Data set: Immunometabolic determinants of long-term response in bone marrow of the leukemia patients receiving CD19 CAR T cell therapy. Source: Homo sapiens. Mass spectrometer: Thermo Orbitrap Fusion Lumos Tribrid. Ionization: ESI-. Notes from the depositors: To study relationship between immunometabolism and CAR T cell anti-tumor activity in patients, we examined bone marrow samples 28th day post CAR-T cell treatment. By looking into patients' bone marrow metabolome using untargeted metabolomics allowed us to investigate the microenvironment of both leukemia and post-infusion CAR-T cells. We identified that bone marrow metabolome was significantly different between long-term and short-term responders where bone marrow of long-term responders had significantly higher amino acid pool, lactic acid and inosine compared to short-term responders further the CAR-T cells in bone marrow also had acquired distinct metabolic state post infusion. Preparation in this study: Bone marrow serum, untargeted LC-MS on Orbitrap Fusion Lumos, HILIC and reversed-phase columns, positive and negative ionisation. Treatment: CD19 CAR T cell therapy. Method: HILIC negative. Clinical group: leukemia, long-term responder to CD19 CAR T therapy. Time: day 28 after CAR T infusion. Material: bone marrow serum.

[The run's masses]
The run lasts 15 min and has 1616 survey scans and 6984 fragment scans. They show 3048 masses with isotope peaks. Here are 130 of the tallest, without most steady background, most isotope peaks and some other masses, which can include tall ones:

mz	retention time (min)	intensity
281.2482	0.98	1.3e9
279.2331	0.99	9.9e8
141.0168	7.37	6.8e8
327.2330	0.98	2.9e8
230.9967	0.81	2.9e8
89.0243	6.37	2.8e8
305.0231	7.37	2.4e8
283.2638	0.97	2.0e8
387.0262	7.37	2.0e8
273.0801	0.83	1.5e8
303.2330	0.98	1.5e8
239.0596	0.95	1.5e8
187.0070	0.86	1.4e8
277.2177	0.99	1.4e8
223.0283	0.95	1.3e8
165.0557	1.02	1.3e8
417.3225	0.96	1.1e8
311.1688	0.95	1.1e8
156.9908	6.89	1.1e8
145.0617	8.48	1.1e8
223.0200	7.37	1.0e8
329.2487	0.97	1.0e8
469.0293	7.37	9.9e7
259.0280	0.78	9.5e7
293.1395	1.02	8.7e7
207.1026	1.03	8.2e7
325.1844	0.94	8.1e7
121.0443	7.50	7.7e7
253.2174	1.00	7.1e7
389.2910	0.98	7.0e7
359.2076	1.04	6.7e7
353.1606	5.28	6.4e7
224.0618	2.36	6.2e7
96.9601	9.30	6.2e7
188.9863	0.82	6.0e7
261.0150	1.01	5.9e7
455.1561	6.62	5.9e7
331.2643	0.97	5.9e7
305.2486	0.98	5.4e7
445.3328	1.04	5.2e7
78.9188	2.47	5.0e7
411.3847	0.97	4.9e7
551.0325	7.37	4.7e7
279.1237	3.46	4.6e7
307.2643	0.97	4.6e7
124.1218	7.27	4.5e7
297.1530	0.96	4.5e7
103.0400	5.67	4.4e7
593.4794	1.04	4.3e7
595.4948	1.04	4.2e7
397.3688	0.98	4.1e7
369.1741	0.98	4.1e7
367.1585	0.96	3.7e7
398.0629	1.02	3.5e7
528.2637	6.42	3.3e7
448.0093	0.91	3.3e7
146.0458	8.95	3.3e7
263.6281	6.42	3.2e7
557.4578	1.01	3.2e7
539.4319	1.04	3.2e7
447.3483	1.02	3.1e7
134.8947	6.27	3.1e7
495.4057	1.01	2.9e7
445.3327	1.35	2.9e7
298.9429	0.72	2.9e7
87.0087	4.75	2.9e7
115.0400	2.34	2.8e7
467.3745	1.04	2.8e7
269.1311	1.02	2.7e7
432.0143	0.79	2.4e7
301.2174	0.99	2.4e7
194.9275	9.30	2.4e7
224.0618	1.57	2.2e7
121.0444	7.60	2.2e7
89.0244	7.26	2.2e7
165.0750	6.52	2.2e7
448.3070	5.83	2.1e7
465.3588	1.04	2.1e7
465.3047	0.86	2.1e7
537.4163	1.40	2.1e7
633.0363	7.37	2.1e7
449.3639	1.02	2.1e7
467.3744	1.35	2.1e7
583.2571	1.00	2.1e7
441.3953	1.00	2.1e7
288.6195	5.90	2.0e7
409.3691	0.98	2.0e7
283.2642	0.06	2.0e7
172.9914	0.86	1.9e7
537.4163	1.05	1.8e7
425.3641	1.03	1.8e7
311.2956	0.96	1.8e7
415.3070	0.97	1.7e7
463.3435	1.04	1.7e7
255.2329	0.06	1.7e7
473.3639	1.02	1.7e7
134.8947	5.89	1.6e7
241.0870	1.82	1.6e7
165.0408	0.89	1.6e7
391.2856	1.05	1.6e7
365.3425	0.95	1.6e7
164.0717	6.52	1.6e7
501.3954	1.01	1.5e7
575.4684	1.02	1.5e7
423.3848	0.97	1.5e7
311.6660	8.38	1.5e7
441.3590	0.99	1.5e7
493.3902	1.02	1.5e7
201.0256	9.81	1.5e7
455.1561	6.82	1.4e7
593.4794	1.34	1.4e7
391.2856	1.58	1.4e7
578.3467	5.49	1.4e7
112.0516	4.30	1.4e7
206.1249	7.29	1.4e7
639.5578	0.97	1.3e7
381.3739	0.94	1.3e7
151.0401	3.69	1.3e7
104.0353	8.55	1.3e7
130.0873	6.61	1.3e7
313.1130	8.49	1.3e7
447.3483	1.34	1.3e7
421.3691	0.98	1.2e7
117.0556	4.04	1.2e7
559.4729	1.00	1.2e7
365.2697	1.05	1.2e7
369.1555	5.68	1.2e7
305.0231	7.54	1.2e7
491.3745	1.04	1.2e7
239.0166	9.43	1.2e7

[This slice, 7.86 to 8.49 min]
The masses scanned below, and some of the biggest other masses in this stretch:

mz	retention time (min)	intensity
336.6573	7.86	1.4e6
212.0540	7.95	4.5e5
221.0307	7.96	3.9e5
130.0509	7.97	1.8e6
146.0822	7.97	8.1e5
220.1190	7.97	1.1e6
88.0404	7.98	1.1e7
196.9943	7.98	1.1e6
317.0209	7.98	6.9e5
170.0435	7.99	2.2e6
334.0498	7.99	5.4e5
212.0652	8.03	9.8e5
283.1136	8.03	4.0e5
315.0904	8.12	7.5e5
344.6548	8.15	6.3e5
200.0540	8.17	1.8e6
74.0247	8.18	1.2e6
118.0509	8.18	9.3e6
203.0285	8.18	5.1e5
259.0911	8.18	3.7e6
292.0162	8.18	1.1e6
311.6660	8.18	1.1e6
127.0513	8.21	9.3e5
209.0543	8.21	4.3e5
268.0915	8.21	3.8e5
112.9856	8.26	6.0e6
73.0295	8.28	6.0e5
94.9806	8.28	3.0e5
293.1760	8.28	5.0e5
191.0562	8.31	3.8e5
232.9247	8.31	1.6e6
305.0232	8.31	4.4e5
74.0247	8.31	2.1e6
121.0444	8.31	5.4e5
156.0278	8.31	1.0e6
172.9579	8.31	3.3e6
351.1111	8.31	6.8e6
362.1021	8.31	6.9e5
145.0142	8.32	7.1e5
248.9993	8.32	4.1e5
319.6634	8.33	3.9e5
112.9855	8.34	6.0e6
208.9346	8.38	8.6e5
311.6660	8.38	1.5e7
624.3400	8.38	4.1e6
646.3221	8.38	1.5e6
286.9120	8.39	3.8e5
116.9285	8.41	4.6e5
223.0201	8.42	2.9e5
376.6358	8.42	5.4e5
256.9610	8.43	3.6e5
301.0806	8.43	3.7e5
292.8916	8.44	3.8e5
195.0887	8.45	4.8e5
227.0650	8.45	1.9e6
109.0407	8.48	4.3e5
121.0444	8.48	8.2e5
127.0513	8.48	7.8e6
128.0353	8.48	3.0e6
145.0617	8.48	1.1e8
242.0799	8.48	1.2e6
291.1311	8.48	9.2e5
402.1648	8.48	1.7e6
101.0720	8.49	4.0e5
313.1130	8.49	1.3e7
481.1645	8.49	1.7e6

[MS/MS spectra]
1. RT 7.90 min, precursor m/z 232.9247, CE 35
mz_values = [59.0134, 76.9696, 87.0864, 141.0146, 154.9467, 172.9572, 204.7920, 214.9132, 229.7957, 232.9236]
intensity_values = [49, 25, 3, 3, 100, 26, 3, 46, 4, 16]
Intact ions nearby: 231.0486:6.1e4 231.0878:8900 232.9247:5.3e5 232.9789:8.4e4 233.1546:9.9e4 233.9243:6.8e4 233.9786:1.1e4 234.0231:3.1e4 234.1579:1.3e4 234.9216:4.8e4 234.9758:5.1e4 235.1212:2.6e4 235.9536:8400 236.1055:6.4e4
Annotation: Reads as inorganic or metal-containing ion. Estimated probability 0.80.

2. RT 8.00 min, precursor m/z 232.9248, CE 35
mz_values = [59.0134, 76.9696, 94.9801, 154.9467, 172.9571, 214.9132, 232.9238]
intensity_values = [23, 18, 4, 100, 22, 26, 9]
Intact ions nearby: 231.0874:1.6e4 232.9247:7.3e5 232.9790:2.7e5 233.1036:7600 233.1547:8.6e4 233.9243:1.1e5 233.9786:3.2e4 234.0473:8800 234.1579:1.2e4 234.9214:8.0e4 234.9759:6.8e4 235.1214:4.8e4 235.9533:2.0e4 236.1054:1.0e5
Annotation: Reads as inorganic or metal-containing ion. Estimated probability 0.80.

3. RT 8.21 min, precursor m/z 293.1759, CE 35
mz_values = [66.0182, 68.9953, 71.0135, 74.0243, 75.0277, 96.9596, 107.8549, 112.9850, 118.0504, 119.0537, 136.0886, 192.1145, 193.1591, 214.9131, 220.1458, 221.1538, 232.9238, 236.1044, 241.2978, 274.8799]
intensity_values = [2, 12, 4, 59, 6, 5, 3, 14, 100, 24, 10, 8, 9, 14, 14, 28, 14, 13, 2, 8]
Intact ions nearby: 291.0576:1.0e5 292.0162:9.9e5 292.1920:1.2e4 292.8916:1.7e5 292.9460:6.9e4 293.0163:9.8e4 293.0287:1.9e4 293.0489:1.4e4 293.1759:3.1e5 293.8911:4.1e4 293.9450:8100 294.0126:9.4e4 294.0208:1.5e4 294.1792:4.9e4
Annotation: C17H25O4-; most likely C17H26O4 as [M-H]-. No structure assigned. Some main peaks are unassigned, so the spectrum may be mixed. The spectrum may be mixed.

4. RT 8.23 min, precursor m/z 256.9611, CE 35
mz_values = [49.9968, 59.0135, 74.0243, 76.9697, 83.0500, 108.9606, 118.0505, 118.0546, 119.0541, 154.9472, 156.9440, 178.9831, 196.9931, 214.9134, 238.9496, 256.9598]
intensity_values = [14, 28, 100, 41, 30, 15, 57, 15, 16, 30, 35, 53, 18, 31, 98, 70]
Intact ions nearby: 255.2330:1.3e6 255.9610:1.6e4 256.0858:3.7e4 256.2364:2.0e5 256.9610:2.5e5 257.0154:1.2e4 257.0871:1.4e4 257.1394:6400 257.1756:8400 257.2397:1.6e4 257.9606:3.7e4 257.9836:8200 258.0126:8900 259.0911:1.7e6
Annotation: Reads as inorganic or metal-containing ion. A better scan would help confirm this. Estimated probability 0.78. The spectrum may be mixed.

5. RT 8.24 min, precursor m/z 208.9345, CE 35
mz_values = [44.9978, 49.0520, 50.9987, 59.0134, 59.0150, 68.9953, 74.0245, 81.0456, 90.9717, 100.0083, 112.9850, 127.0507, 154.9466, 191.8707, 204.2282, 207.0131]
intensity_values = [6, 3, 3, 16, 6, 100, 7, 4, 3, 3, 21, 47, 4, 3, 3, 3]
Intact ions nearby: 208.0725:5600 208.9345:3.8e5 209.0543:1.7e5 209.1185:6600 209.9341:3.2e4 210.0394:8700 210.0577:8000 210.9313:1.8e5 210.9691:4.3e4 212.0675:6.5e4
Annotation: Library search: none. No confident formula.

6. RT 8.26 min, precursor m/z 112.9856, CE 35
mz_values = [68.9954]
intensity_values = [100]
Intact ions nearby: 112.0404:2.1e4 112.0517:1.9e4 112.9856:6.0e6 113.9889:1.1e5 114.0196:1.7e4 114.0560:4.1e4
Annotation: [M-H]- of C2HF3O2, probably Trifluoroacetic acid, O=C(O)C(F)(F)F. Estimated probability 0.78. Class: Carboxylic acids and derivatives. A better scan would help confirm this.
Peaks:
m/z 68.9954 CF3- (loss of CO2)
Ranked candidates for C2HF3O2 [M-H]-:
Trifluoroacetic acid, O=C(O)C(F)(F)F 78%
other 22%

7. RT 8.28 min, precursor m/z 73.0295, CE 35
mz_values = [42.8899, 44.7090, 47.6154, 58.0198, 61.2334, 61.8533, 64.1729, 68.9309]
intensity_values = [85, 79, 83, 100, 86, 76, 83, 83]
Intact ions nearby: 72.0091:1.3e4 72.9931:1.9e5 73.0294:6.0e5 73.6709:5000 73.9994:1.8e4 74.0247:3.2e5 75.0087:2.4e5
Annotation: Composition C3H5O2-; not identified further. A better scan would help confirm this. Some main peaks are unassigned, so the spectrum may be mixed.

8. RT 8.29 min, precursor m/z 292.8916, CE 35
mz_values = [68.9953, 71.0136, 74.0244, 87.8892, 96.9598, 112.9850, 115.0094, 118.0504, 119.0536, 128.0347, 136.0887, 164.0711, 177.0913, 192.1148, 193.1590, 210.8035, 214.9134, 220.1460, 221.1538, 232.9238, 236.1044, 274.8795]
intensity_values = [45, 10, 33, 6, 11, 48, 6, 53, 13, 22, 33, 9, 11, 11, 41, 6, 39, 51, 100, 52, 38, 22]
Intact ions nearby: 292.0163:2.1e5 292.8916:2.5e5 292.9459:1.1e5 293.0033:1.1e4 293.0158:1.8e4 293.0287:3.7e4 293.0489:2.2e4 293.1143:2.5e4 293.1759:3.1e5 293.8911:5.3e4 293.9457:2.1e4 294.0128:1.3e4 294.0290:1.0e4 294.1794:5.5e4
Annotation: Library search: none. No confident formula. Low-mass fragments fit 74.0244 C2H4NO2-, 71.0136 C3H3O2-. Commonly read as 74.0244 (glycinate), though other structures fit. The spectrum may be mixed.

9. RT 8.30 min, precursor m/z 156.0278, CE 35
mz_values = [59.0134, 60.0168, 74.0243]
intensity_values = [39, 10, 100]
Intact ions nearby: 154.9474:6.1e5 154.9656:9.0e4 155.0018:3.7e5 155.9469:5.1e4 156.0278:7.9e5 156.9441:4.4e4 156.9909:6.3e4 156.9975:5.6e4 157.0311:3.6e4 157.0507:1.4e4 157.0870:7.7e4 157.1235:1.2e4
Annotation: Composition C4H7NNaO4-; not identified further. This ion alone may not settle the call. Estimated probability 0.92.
Peaks:
m/z 74.0243 C2H4NO2- (loss of C2H3NaO2)
m/z 59.0134 C2H3O2- (loss of C2H4NNaO2)

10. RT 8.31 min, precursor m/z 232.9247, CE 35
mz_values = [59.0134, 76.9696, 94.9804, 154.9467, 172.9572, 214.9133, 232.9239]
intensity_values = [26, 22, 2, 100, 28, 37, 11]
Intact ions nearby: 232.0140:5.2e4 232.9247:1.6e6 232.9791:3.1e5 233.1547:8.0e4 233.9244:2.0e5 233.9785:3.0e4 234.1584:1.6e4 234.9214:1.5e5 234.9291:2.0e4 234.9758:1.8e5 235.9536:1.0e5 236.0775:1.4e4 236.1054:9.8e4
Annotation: Reads as inorganic or metal-containing ion. Estimated probability 0.80.

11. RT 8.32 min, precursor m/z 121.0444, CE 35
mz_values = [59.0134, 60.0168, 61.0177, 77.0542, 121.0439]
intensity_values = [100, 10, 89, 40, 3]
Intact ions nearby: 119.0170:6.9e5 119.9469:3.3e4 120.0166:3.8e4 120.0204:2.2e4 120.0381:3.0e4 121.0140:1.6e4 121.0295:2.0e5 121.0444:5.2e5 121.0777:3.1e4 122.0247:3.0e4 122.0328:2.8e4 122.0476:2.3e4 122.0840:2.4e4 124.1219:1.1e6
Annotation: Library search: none. No confident formula. Losses from the precursor: CO2 to 77.0542.

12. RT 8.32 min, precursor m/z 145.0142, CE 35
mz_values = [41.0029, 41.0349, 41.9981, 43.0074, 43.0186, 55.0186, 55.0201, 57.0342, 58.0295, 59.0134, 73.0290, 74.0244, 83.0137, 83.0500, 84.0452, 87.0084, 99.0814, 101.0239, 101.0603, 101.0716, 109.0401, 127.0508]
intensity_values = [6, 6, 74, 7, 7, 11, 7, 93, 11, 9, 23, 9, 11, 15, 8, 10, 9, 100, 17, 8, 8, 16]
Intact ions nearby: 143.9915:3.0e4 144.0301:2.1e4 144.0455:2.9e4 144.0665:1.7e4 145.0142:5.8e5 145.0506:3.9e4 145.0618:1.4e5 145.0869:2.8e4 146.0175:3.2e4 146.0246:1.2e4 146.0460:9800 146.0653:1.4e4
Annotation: [M-H]- of C5H6O5; best candidate, uncertain: Alpha-ketoglutaric acid, O=C(O)CCC(=O)C(=O)O. Estimated probability 0.64.
Peaks:
m/z 101.0239 C4H5O3- (loss of CO2)
m/z 87.0084 C3H3O3- (loss of C2H2O2)
m/z 83.0137 C4H3O2- (loss of CH2O3)
m/z 73.0290 C3H5O2- (loss of C2O3)
m/z 59.0134 C2H3O2- (loss of C3H2O3)
m/z 57.0342 C3H5O- (loss of C2O4)
m/z 55.0186 C3H3O- (loss of C2H2O4)
m/z 43.0186 C2H3O-
m/z 41.0029 C2HO-
Ranked candidates for C5H6O5 [M-H]-:
Alpha-ketoglutaric acid, O=C(O)CCC(=O)C(=O)O 64%
3-hydroxypent-2-enedioic acid, O=C(O)C=C(O)CC(=O)O 14%
other 22%

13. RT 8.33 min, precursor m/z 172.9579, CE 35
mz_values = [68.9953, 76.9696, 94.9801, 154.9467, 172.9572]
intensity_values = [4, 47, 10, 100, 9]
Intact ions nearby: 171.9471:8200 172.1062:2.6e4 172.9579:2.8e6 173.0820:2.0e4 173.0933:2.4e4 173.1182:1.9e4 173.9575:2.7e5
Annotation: Reads as inorganic or metal-containing ion. Estimated probability 0.80.

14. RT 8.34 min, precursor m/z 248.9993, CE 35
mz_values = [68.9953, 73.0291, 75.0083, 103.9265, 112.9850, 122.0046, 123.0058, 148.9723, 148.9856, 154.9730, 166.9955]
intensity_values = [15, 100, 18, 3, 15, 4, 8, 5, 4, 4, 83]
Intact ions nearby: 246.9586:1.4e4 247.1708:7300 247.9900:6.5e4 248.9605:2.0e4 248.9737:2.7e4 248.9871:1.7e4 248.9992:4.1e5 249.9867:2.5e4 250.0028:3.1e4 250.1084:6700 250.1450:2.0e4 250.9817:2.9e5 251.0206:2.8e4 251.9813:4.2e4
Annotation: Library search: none. No confident formula. Low-mass fragments fit 75.0083 C2H3O3-.

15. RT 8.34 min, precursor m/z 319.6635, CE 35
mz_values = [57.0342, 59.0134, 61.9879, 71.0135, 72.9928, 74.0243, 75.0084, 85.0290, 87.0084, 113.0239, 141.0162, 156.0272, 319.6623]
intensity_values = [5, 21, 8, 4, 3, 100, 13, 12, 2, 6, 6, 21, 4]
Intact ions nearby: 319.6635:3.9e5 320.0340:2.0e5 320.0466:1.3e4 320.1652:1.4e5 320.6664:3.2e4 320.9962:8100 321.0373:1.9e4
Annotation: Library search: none. No confident formula. Low-mass fragments fit 113.0239 C5H5O3-, 85.0290 C4H5O2-, 75.0084 C2H3O3-, 74.0243 C2H4NO2-, 59.0134 C2H3O2-. Commonly read as 74.0243 (glycinate), though other structures fit.

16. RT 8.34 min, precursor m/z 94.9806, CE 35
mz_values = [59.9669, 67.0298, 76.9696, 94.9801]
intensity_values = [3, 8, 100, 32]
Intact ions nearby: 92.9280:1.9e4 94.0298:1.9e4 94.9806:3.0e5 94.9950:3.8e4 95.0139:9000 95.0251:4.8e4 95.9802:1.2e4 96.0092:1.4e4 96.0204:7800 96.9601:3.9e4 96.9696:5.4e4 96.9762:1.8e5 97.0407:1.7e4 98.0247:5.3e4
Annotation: Reads as inorganic or metal-containing ion. A better scan would help confirm this. Estimated probability 0.78.

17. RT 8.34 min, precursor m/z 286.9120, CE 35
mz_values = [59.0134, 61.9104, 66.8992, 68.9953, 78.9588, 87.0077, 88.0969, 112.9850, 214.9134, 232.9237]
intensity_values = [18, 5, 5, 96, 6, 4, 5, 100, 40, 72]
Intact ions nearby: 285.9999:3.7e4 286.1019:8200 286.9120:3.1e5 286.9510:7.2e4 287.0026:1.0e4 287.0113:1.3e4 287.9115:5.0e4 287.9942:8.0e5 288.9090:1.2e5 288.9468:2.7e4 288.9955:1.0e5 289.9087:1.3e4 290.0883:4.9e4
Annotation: Reads as inorganic or metal-containing ion. Estimated probability 0.80.

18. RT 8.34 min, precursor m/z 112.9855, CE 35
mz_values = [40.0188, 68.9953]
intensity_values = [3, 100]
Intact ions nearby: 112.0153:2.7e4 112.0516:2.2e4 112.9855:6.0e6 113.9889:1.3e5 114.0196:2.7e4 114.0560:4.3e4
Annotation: [M-H]- of C2HF3O2; a weak lead is Trifluoroacetic acid, O=C(O)C(F)(F)F or something close to it. Estimated probability 0.52. Class: Carboxylic acids and derivatives.
Peaks:
m/z 68.9953 CF3- (loss of CO2)
Ranked candidates for C2HF3O2 [M-H]-:
Trifluoroacetic acid, O=C(O)C(F)(F)F 49%
other 51%

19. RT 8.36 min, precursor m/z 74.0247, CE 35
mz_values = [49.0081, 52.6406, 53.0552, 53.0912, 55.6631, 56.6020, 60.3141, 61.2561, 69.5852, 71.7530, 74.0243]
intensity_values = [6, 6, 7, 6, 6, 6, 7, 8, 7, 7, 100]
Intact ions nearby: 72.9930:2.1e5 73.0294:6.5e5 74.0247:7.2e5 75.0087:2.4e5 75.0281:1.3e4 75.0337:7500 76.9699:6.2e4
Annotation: Composition C2H4NO2-; not identified further. A better scan would help confirm this.

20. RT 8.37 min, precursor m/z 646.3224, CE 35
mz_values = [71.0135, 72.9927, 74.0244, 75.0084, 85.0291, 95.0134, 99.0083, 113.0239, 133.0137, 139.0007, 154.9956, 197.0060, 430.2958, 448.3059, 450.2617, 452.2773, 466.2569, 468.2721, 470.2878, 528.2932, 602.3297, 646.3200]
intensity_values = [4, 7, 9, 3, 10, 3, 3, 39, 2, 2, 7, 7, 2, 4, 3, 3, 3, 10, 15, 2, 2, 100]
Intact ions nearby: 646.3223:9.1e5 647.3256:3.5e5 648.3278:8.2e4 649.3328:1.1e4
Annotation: Tentative composition C32H49NNaO11-. This ion alone may not settle the call. Estimated probability 0.65.
Peaks:
m/z 646.3200 C32H49NNaO11- (precursor)
m/z 602.3297 C31H49NNaO9- (loss of CO2)
m/z 450.2617 C26H37NNaO4-
m/z 448.3059 C26H42NO5-
m/z 197.0060 C6H6NaO6-
m/z 154.9956 C4H4NaO5-
m/z 139.0007 C4H4NaO4-
m/z 133.0137 C4H5O5-
m/z 113.0239 C5H5O3-
m/z 99.0083 C4H3O3-
m/z 95.0134 C5H3O2-
m/z 85.0291 C4H5O2-
m/z 75.0084 C2H3O3-
m/z 74.0244 C2H4NO2-
m/z 72.9927 C2HO3-
m/z 71.0135 C3H3O2-

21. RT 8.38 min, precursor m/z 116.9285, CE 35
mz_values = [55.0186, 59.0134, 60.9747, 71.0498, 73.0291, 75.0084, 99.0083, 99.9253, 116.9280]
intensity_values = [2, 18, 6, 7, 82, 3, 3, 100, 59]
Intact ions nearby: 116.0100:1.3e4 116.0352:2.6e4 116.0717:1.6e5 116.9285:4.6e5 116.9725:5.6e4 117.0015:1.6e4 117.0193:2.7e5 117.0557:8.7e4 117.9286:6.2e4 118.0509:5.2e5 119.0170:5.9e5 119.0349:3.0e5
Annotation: Reads as inorganic or metal-containing ion. A better scan would help confirm this. Estimated probability 0.78.

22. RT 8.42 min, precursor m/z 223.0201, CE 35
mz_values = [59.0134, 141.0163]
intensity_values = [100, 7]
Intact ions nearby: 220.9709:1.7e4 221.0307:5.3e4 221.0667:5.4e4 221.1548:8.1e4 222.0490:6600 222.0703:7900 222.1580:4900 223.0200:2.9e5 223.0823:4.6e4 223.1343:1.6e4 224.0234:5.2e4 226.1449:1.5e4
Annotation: Likely salt cluster ion: C6H9O6Na2-. Estimated probability 0.97.

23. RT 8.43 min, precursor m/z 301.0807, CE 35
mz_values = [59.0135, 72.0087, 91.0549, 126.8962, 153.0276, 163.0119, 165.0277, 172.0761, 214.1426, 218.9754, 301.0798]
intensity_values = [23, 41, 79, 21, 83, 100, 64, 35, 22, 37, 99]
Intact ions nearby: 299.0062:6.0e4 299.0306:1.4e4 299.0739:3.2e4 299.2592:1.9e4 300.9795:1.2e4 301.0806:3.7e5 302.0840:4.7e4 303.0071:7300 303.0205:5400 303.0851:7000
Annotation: Likely Asp-Phe, NC(CC(=O)O)C(=O)NC(Cc1ccccc1)C(=O)O or a close isomer (C13H16N2O5, [M+Na-2H]-). This ion alone may not settle the call. Estimated probability 0.86.
Peaks:
m/z 301.0798 C13H14N2NaO5- (precursor)
m/z 172.0761 C11H10NO-
m/z 165.0277 C5H6N2NaO3-
m/z 163.0119 C5H4N2NaO3-
m/z 153.0276 C4H6N2NaO3-
m/z 91.0549 C7H7-
m/z 72.0087 C2H2NO2-
m/z 59.0135 C2H3O2-

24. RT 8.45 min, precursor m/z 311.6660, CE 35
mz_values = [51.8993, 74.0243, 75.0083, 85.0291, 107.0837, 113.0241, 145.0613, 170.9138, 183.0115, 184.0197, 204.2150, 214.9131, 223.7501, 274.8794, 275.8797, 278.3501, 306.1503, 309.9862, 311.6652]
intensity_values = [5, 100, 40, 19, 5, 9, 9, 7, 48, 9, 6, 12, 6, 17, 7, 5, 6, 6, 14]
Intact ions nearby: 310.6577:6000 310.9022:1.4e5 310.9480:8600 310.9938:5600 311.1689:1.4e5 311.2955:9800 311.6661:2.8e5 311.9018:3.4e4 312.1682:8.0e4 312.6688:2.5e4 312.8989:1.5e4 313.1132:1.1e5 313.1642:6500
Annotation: Reads as multiply charged ion. This ion alone may not settle the call. Estimated probability 0.90. The spectrum may be mixed.

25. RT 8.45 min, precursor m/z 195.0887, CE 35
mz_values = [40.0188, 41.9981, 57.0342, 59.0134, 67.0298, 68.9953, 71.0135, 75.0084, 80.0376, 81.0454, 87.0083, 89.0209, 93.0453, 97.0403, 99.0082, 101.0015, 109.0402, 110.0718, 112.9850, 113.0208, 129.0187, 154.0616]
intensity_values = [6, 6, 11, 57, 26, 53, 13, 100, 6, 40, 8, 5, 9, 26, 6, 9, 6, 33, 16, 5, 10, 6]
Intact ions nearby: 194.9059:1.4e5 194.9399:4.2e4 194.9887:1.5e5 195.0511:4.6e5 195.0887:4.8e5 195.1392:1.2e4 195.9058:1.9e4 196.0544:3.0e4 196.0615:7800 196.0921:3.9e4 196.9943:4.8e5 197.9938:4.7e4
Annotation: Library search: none. No confident formula. Low-mass fragments fit 154.0616 C6H8N3O2-, 110.0718 C5H8N3-, 109.0402 C5H5N2O-, 97.0403 C4H5N2O-, 93.0453 C5H5N2-, 81.0454 C4H5N2-, 75.0084 C2H3O3-, 67.0298 C3H3N2-, 59.0134 C2H3O2-, 57.0342 C3H5O-, 40.0188 C2H2N-. The spectrum may be mixed.

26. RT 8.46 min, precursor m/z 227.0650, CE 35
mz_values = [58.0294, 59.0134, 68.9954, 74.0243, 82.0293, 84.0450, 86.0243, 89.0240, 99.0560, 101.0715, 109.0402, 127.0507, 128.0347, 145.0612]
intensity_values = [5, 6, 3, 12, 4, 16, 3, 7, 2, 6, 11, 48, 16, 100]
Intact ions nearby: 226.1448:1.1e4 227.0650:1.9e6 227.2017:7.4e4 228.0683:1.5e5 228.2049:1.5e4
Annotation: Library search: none. No confident formula. Low-mass fragments fit 145.0612 C5H9N2O3-, 128.0347 C5H6NO3-, 127.0507 C5H7N2O2-, 109.0402 C5H5N2O-, 101.0715 C4H9N2O-, 89.0240 C3H5O3-, 84.0450 C4H6NO-, 74.0243 C2H4NO2-, 59.0134 C2H3O2-.

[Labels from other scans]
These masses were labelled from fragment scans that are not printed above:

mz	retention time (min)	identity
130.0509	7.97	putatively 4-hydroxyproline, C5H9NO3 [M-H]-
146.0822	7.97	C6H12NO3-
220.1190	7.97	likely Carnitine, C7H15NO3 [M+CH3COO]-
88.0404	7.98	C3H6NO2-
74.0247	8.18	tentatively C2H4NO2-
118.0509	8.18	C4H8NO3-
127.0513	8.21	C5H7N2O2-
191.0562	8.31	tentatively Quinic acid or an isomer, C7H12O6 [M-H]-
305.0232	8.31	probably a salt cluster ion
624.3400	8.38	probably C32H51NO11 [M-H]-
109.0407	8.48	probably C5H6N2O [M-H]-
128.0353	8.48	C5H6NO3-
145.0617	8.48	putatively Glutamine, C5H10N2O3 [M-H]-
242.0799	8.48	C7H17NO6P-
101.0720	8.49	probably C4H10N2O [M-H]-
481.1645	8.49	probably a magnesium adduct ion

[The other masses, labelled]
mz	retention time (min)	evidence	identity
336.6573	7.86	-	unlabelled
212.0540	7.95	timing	probably [M-H+CH3COONa]- of the molecule that gives 130.0509 (putatively 4-hydroxyproline)
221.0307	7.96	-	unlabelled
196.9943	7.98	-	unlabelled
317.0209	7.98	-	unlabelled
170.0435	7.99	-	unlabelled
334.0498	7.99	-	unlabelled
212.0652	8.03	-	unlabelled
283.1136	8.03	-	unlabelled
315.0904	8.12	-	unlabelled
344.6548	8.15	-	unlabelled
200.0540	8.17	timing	probably [M-H+CH3COONa]- of the molecule that gives 118.0509 (C4H9NO3)
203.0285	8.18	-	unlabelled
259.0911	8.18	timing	probably [2M+Na-2H]- of the molecule that gives 118.0509 (C4H9NO3)
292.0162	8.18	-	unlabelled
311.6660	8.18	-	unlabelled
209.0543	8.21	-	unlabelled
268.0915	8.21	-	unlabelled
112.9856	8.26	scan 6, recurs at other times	likely Trifluoroacetic acid, C2HF3O2 [M-H]-, usually a lab contaminant (perhaps background, or a peak's tail)
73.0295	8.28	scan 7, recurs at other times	probably C3H5O2- (the spectrum may be mixed) (perhaps background, or a peak's tail)
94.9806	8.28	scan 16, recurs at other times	probably an inorganic or metal-containing ion (perhaps background, or a peak's tail)
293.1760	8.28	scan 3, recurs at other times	probably C17H26O4 [M-H]- (the spectrum may be mixed) (perhaps background, or a peak's tail)
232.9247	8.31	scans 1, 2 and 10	probably an inorganic or metal-containing ion
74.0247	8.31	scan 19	probably C2H4NO2-
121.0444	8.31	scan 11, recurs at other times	unlabelled (perhaps background, or a peak's tail)
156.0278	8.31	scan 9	probably C4H7NNaO4-
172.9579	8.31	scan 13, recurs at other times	probably an inorganic or metal-containing ion (perhaps background, or a peak's tail)
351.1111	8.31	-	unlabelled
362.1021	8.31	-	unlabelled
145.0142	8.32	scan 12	tentatively Alpha-ketoglutaric acid, C5H6O5 [M-H]-
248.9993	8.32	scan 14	unlabelled
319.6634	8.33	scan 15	unlabelled
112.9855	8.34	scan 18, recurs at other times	tentatively Trifluoroacetic acid or an isomer, C2HF3O2 [M-H]-, usually a lab contaminant (perhaps background, or a peak's tail)
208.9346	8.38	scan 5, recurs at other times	unlabelled (perhaps background, or a peak's tail)
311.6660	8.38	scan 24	probably a multiply charged ion
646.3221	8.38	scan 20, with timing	probably [M+Na-2H]- of the molecule that gives 624.3400 (C32H51NO11)
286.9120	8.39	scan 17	probably an inorganic or metal-containing ion
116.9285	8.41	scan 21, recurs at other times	probably an inorganic or metal-containing ion (perhaps background, or a peak's tail)
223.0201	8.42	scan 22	probably a salt cluster ion
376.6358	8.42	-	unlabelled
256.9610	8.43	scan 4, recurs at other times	probably an inorganic or metal-containing ion (perhaps background, or a peak's tail)
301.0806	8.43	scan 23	likely Asp-Phe or an isomer, C13H16N2O5 [M+Na-2H]-
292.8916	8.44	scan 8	unlabelled
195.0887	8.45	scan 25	unlabelled
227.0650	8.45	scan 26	unlabelled
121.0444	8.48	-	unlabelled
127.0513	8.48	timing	probably [M-H-H2O]- of the molecule that gives 145.0617 (putatively Glutamine)
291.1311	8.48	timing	probably [2M-H]- of the molecule that gives 145.0617 (putatively Glutamine)
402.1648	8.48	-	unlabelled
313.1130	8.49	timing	probably [2M+Na-2H]- of the molecule that gives 145.0617 (putatively Glutamine)

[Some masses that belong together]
- At 7.97 min, 2 masses probably come from one molecule, putatively 4-hydroxyproline (C5H9NO3): 130.0509 [M-H]- and 212.0540 [M-H+CH3COONa]-.
- At 8.18 min, 3 masses probably come from one molecule, C4H9NO3: 118.0509 [M-H]-, 200.0540 [M-H+CH3COONa]- and 259.0911 [2M+Na-2H]-.
- At 8.38 min, 2 masses probably come from one molecule, C32H51NO11: 624.3400 [M-H]- and 646.3221 [M+Na-2H]-.
- At 8.48 min, 4 masses probably come from one molecule, putatively Glutamine (C5H10N2O3): 145.0617 [M-H]-, 127.0513 [M-H-H2O]-, 291.1311 [2M-H]- and 313.1130 [2M+Na-2H]-.